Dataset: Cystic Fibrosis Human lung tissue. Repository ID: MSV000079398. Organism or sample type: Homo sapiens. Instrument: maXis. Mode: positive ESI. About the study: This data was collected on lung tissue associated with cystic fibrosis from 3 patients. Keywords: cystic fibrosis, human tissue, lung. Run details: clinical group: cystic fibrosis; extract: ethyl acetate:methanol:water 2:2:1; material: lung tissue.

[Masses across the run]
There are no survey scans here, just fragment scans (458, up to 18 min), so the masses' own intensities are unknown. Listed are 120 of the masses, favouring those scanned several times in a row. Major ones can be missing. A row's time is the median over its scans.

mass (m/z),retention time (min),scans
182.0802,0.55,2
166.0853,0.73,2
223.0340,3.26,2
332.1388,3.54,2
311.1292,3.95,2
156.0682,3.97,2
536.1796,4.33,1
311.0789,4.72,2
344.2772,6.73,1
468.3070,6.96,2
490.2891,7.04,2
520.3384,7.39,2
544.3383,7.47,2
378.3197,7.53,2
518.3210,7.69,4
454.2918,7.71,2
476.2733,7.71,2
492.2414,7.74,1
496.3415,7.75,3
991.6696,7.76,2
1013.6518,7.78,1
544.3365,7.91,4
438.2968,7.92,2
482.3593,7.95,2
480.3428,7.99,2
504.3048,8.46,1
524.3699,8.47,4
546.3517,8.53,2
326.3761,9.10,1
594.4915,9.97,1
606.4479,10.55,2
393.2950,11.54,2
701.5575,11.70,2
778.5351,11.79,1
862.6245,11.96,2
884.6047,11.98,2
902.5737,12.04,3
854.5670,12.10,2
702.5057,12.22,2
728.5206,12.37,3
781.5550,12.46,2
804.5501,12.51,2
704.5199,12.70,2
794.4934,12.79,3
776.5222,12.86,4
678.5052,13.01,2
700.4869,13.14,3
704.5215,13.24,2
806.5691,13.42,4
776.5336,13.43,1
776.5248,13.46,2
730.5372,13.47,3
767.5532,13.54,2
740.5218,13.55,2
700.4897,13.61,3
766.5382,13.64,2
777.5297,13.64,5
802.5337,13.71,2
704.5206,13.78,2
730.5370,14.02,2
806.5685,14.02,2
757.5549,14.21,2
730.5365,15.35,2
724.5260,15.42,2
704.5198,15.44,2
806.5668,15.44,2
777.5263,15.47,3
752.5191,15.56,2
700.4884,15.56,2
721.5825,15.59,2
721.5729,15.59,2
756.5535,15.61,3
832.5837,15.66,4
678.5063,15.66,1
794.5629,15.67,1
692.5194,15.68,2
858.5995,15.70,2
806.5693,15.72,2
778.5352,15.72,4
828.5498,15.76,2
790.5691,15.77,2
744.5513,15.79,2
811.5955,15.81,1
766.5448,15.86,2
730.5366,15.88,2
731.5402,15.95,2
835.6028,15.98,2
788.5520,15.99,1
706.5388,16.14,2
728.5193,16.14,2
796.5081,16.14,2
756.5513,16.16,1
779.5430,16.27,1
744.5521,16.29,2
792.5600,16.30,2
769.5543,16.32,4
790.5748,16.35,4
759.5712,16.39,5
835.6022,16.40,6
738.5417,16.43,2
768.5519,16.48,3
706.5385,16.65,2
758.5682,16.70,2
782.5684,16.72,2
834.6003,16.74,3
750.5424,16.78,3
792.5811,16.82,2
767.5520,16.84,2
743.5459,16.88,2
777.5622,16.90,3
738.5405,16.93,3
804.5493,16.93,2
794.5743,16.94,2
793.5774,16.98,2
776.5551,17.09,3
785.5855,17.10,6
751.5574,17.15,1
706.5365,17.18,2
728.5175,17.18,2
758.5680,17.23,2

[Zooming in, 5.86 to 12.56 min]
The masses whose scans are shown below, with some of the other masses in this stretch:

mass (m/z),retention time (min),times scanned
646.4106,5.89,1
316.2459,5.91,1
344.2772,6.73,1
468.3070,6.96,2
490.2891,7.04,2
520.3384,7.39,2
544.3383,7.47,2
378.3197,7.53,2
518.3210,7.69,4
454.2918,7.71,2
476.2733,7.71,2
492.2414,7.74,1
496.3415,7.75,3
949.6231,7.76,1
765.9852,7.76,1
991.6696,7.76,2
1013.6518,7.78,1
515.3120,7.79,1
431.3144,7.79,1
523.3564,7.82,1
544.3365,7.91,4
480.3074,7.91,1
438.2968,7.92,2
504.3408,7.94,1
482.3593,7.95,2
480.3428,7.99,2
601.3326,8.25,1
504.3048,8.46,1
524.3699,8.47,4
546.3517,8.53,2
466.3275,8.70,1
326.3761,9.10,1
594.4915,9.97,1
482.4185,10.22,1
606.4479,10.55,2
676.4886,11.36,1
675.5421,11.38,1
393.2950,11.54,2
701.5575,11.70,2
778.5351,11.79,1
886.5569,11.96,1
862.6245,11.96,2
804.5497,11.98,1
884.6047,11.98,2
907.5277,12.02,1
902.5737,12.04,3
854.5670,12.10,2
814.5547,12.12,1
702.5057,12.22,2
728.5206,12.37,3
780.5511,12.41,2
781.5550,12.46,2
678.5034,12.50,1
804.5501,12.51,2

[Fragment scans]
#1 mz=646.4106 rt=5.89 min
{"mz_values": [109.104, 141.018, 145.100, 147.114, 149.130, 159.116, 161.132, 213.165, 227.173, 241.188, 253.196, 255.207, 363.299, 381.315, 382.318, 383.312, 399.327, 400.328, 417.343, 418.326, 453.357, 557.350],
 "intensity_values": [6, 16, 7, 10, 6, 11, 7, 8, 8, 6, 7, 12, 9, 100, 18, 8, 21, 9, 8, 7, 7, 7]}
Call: Ion C33H60NO11+, likely [M+NH4]+ of C33H56O11; structure open.

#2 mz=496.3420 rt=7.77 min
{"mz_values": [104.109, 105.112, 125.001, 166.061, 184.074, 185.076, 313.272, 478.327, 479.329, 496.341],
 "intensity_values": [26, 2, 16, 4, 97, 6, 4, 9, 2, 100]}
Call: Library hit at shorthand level: LPC 16:0 | C24H50NO7P | [M+H]+. Class: lysophosphatidylcholine.
Peak formulas, by exact mass: m/z 166.061 C5H13NO3P+; m/z 313.272 C19H37O3+; m/z 478.327 C24H49NO6P+; m/z 496.341 precursor

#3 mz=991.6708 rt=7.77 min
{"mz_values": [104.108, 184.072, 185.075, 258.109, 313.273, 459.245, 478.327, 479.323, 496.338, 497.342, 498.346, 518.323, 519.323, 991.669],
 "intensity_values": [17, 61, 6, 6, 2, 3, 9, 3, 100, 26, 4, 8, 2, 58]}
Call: Appears at about the same time as scan 2, and the two masses fit one molecule, C24H50NO7P, as [M+H]+ there and [2M+H]+ here. That would make the ion C48H101N2O14P2+.
Peak formulas, by exact mass: m/z 104.108 C5H14NO+; m/z 258.109 C8H21NO6P+; m/z 991.669 precursor

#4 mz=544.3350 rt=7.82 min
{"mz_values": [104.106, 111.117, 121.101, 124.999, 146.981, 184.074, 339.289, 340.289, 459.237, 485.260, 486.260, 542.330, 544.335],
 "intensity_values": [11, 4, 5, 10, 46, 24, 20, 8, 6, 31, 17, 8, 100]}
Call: Ion C26H52NNaO7P+, likely [M+Na]+ of C26H52NO7P; structure open. Likely class: Glycerophospholipids.
Peak formulas, by exact mass: m/z 104.106 C5H14NO+; m/z 111.117 C8H15+; m/z 121.101 C9H13+; m/z 485.260 C23H43NaO7P+; m/z 486.260 C22H42NNaO7P+

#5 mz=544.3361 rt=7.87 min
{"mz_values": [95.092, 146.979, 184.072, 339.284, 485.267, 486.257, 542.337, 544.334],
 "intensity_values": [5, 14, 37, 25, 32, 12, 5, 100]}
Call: Composition C26H52NNaO7P+; not identified further.
Peak formulas, by exact mass: m/z 339.284 C19H40NaO3+; m/z 486.257 C22H42NNaO7P+; m/z 544.334 precursor

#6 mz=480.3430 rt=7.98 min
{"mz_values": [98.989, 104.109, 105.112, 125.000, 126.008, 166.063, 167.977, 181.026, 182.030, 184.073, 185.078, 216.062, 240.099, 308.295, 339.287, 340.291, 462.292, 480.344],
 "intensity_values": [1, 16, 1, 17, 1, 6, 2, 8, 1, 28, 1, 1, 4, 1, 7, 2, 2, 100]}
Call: Ion C24H51NO6P+, likely [M+H]+ of C24H50NO6P; structure open. Likely class: Glycerophospholipids.
Peak formulas, by exact mass: m/z 166.063 C5H13NO3P+; m/z 181.026 C5H10O5P+; m/z 240.099 C8H19NO5P+; m/z 308.295 C20H38NO+; m/z 339.287 C21H39O3+; m/z 480.344 precursor

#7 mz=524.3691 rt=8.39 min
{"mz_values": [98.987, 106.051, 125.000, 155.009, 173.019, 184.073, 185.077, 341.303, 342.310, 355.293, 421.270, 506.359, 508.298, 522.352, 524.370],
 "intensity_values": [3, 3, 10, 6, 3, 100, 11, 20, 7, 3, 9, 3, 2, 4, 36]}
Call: Composition C26H55NO7P+; not identified further. Likely class: Glycerophospholipids.
Peak formulas, by exact mass: m/z 155.009 C3H8O5P+; m/z 341.303 C21H41O3+; m/z 421.270 C21H42O6P+; m/z 524.370 precursor

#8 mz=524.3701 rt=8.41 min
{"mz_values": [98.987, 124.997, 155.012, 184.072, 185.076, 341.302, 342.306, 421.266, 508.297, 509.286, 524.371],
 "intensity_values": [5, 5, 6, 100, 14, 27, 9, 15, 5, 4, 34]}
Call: Composition C26H55NO7P+; not identified further. Likely class: Glycerophospholipids.
Peak formulas, by exact mass: m/z 341.302 C21H41O3+; m/z 524.371 precursor

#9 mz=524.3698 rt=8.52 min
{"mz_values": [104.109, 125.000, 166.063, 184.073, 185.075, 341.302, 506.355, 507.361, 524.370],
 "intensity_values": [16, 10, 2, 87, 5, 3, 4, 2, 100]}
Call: Composition C26H55NO7P+; not identified further.
Peak formulas, by exact mass: m/z 506.355 C26H53NO6P+; m/z 524.370 precursor

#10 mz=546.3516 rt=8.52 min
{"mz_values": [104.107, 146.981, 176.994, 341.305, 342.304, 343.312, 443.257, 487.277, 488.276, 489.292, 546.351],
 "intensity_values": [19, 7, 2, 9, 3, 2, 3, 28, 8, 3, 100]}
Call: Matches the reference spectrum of LPC 18:0: C26H54NO7P, ion [M+Na]+. Belongs to lysophosphatidylcholine.
Peak formulas, by exact mass: m/z 104.107 C5H14NO+; m/z 341.305 C21H41O3+; m/z 487.277 C23H45NaO7P+; m/z 546.351 precursor

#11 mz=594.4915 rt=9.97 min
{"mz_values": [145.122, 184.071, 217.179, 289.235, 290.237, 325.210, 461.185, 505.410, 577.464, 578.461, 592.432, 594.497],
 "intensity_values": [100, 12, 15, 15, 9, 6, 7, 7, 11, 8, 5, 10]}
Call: Ion C32H68NO8+, likely [M+NH4]+ of C32H64O8; structure open. Likely class: Organooxygen compounds.
Chance of each structure for C32H64O8 [M+NH4]+: 1,6,11,16,21,26,31,36-octaoxacyclotetracontane, C1CCOCCCCOCCCCOCCCCOCCCCOCCCCOCCCCOCCCCOC1, p=0.38; none of these, p=0.62
Peak formulas, by exact mass: m/z 145.122 C8H17O2+; m/z 217.179 C12H25O3+; m/z 289.235 C16H33O4+; m/z 505.410 C28H57O7+; m/z 577.464 C32H65O8+; m/z 578.461 C31H64NO8+; m/z 594.497 precursor

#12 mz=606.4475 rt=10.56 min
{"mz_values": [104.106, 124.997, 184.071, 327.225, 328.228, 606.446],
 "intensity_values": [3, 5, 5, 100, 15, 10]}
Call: Tentative composition C32H65NO7P+.

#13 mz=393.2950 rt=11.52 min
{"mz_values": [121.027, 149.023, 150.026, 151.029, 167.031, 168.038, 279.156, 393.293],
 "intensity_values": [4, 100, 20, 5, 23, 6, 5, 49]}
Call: Ion C22H42NaO4+, likely [M+Na]+ of C22H42O4; structure open.

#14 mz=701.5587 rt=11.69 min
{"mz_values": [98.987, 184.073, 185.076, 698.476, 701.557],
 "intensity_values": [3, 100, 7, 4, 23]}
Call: Lipid SM 34:2;O2 (C39H77N2O6P, [M+H]+); chains and positions are not fixed.

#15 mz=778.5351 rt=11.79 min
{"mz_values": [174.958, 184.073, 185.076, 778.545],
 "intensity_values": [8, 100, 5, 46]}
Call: Ion C44H77NO8P+, likely [M+H]+ of C44H76NO8P; structure open. Likely class: Glycerophospholipids.

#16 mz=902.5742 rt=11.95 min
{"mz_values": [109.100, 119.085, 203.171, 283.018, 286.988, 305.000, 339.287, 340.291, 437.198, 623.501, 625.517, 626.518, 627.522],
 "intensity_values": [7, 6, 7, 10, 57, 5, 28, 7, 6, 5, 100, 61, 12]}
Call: Level 3: PI 38:5 | C47H81O13P | [M+NH4]+.
Peak formulas, by exact mass: m/z 109.100 C8H13+; m/z 119.085 C9H11+; m/z 339.287 C21H39O3+

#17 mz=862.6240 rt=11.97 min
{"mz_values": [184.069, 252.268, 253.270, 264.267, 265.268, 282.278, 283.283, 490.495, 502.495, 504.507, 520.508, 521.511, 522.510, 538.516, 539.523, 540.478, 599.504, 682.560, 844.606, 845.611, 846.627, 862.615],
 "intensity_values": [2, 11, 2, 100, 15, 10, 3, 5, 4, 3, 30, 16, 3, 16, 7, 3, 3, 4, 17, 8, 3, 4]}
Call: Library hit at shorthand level: Hex2Cer 18:1;O2/16:0 | C46H87NO13 | [M+H]+.
Peak formulas, by exact mass: m/z 252.268 C17H34N+; m/z 264.267 C18H34N+; m/z 282.278 C18H36NO+; m/z 502.495 C34H64NO+; m/z 520.508 C34H66NO2+; m/z 538.516 C34H68NO3+; m/z 682.560 C40H76NO7+; m/z 862.615 precursor

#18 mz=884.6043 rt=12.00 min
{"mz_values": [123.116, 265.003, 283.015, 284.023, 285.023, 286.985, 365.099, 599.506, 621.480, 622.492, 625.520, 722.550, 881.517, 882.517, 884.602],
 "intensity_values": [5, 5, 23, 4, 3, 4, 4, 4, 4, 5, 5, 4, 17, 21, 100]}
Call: Appears at about the same time as scan 17, and the two masses fit one molecule, C46H87NO13, as [M+H]+ there and [M+Na]+ here. That would make the ion C46H87NNaO13+.

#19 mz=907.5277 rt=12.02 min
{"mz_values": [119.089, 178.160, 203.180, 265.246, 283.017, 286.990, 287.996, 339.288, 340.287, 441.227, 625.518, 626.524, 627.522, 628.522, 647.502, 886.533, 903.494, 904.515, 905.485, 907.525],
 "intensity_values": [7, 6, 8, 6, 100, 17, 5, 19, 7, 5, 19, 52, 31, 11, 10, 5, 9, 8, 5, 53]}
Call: Appears at about the same time as scan 16, and together they fit one molecule, C47H81O13P, as [M+NH4]+ there and [M+Na]+ here. Likely the lipid PI 38:5 (C47H81O13P, [M+Na]+).
Peak formulas, by exact mass: m/z 203.180 C15H23+; m/z 907.525 precursor

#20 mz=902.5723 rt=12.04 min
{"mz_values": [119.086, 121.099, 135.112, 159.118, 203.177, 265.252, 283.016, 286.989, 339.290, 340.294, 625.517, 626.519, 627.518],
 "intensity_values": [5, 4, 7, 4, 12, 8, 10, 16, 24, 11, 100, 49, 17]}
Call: phosphatidylinositol; PI 38:5; C47H81O13P; [M+NH4]+.
Peak formulas, by exact mass: m/z 119.086 C9H11+; m/z 265.252 C18H33O+; m/z 283.016 C15H8O4P+; m/z 339.290 C21H39O3+; m/z 627.518 C37H71O7+

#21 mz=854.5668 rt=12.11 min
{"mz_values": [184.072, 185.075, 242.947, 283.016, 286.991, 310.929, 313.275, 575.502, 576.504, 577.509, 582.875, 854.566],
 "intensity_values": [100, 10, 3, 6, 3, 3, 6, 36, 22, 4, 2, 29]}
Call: phosphatidylcholine; PC 42:10; C50H80NO8P; [M+H]+.
Peak formulas, by exact mass: m/z 283.016 C15H8O4P+; m/z 313.275 C19H37O3+; m/z 575.502 C37H67O4+; m/z 854.566 precursor

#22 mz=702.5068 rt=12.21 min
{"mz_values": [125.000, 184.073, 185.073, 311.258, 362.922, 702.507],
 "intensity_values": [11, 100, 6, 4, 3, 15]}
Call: Lipid: PC 30:2 (C38H72NO8P, [M+H]+).
Peak formulas, by exact mass: m/z 311.258 C19H35O3+; m/z 702.507 precursor

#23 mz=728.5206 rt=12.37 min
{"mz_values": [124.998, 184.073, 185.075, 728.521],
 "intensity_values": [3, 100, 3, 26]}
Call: phosphatidylcholine; PC 32:3; C40H74NO8P; [M+H]+.

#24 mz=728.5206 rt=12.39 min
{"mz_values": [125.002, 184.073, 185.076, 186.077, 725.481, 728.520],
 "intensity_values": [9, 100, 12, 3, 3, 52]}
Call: [M+H]+ of PC 32:3, C40H74NO8P (rule-based lipid annotation).

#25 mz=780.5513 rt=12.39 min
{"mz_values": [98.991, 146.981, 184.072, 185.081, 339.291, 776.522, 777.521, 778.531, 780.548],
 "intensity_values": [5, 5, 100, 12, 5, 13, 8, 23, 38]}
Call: Ion C44H79NO8P+, likely [M+H]+ of C44H78NO8P; structure open. Likely class: Glycerophospholipids.
Peak formulas, by exact mass: m/z 185.081 C9H13O4+; m/z 780.548 precursor

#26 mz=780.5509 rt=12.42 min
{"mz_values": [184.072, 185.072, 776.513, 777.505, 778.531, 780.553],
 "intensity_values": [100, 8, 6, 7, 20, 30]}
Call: Level 3: PC 36:5 | C44H78NO8P | [M+H]+.

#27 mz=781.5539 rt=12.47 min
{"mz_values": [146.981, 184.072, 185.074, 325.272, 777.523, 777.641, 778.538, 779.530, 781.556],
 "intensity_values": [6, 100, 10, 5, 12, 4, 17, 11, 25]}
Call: Likely the lipid PC 36:5 (C44H78NO8P, [M+H]+). The selected precursor is its M+1 isotope peak.

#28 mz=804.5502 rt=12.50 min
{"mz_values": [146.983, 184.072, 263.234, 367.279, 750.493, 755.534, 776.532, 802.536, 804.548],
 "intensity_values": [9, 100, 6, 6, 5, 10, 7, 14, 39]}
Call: A weak lead: PC 38:7, C46H78NO8P, [M+H]+. This scan alone may not settle the call.
Peak formulas, by exact mass: m/z 263.234 C18H31O+; m/z 804.548 precursor

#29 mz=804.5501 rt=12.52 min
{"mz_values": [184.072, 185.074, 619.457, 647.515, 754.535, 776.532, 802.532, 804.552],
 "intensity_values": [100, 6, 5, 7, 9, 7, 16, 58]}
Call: Fragments are those of a phosphatidylcholine. Mass fits PC 38:7, C46H78NO8P, as [M+H]+.
Peak formulas, by exact mass: m/z 647.515 C40H72O4P+; m/z 754.535 C42H77NO8P+; m/z 804.552 precursor

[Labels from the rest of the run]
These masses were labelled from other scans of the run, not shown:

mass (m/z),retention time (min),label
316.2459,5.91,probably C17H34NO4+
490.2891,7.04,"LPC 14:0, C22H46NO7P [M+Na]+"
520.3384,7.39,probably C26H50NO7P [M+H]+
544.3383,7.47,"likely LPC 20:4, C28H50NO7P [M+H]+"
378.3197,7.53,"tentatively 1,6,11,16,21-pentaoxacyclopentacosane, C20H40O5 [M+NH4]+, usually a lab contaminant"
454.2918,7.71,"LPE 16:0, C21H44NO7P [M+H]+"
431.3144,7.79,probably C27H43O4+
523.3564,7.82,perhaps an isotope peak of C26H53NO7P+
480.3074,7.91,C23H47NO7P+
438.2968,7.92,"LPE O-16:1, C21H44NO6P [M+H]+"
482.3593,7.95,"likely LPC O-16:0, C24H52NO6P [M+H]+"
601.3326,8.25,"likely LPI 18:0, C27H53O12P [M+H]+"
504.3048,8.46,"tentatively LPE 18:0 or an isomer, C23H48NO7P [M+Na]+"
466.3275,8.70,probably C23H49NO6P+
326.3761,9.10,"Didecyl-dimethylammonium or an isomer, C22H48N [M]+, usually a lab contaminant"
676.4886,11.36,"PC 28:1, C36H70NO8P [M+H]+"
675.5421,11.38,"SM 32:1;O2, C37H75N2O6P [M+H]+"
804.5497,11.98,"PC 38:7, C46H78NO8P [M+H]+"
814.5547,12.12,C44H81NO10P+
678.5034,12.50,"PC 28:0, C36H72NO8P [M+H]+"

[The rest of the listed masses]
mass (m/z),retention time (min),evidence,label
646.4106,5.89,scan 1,probably C33H56O11 [M+NH4]+
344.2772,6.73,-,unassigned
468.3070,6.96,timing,probably [M+H]+ of the molecule that gives 490.2891 (LPC 14:0)
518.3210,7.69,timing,probably [M+Na]+ of the molecule that gives 496.3415 (putatively LPC 16:0)
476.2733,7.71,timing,probably [M+Na]+ of the molecule that gives 454.2918 (LPE 16:0)
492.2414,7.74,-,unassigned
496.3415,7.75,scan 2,"putatively LPC 16:0, C24H50NO7P [M+H]+"
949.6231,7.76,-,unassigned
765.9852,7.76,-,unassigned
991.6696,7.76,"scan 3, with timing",probably [2M+H]+ of the molecule that gives 496.3415 (putatively LPC 16:0)
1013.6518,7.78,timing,probably [2M+Na]+ of the molecule that gives 496.3415 (putatively LPC 16:0)
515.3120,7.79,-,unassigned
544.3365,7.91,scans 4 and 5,probably C26H52NO7P [M+Na]+
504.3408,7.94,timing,probably [M+Na]+ of the molecule that gives 482.3593 (likely LPC O-16:0)
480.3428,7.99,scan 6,probably C24H50NO6P [M+H]+
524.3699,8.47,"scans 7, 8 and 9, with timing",probably [M+H]+ of the molecule that gives 546.3517 (putatively LPC 18:0)
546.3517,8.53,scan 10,"putatively LPC 18:0, C26H54NO7P [M+Na]+"
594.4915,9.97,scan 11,probably C32H64O8 [M+NH4]+
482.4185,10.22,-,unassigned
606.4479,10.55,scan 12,tentatively C32H65NO7P+
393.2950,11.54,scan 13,probably C22H42O4 [M+Na]+
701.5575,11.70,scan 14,"SM 34:2;O2, C39H77N2O6P [M+H]+"
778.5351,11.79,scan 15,probably C44H76NO8P [M+H]+
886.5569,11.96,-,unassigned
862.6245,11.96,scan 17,"putatively Hex2Cer 18:1;O2/16:0, C46H87NO13 [M+H]+"
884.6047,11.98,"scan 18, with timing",probably [M+Na]+ of the molecule that gives 862.6245 (putatively Hex2Cer 18:1;O2/16:0)
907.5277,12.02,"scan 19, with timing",probably [M+Na]+ of the molecule that gives 902.5737 (PI 38:5)
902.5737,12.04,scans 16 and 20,"PI 38:5, C47H81O13P [M+NH4]+"
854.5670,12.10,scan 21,"PC 42:10, C50H80NO8P [M+H]+"
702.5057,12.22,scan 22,"PC 30:2, C38H72NO8P [M+H]+"
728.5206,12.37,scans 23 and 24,"PC 32:3, C40H74NO8P [M+H]+"
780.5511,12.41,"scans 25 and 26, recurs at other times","PC 36:5, C44H78NO8P [M+H]+ (perhaps background, or a peak's tail)"
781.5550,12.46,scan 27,perhaps an isotope peak of C44H79NO8P+
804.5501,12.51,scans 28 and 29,"PC 38:7, C46H78NO8P [M+H]+"

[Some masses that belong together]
- At 7.04 min, 2 masses probably come from one molecule, LPC 14:0 (C22H46NO7P): 490.2891 [M+Na]+ and 468.3070 [M+H]+.
- At 7.71 min, 2 masses probably come from one molecule, LPE 16:0 (C21H44NO7P): 454.2918 [M+H]+ and 476.2733 [M+Na]+.
- At 7.75 min, 4 masses probably come from one molecule, putatively LPC 16:0 (C24H50NO7P): 496.3415 [M+H]+, 518.3210 [M+Na]+, 991.6696 [2M+H]+ and 1013.6518 [2M+Na]+.
- At 7.95 min, 2 masses probably come from one molecule, likely LPC O-16:0 (C24H52NO6P): 482.3593 [M+H]+ and 504.3408 [M+Na]+.
- At 8.53 min, 2 masses probably come from one molecule, putatively LPC 18:0 (C26H54NO7P): 546.3517 [M+Na]+ and 524.3699 [M+H]+.
- At 11.96 min, 2 masses probably come from one molecule, putatively Hex2Cer 18:1;O2/16:0 (C46H87NO13): 862.6245 [M+H]+ and 884.6047 [M+Na]+.
- At 12.04 min, 2 masses probably come from one molecule, PI 38:5 (C47H81O13P): 902.5737 [M+NH4]+ and 907.5277 [M+Na]+.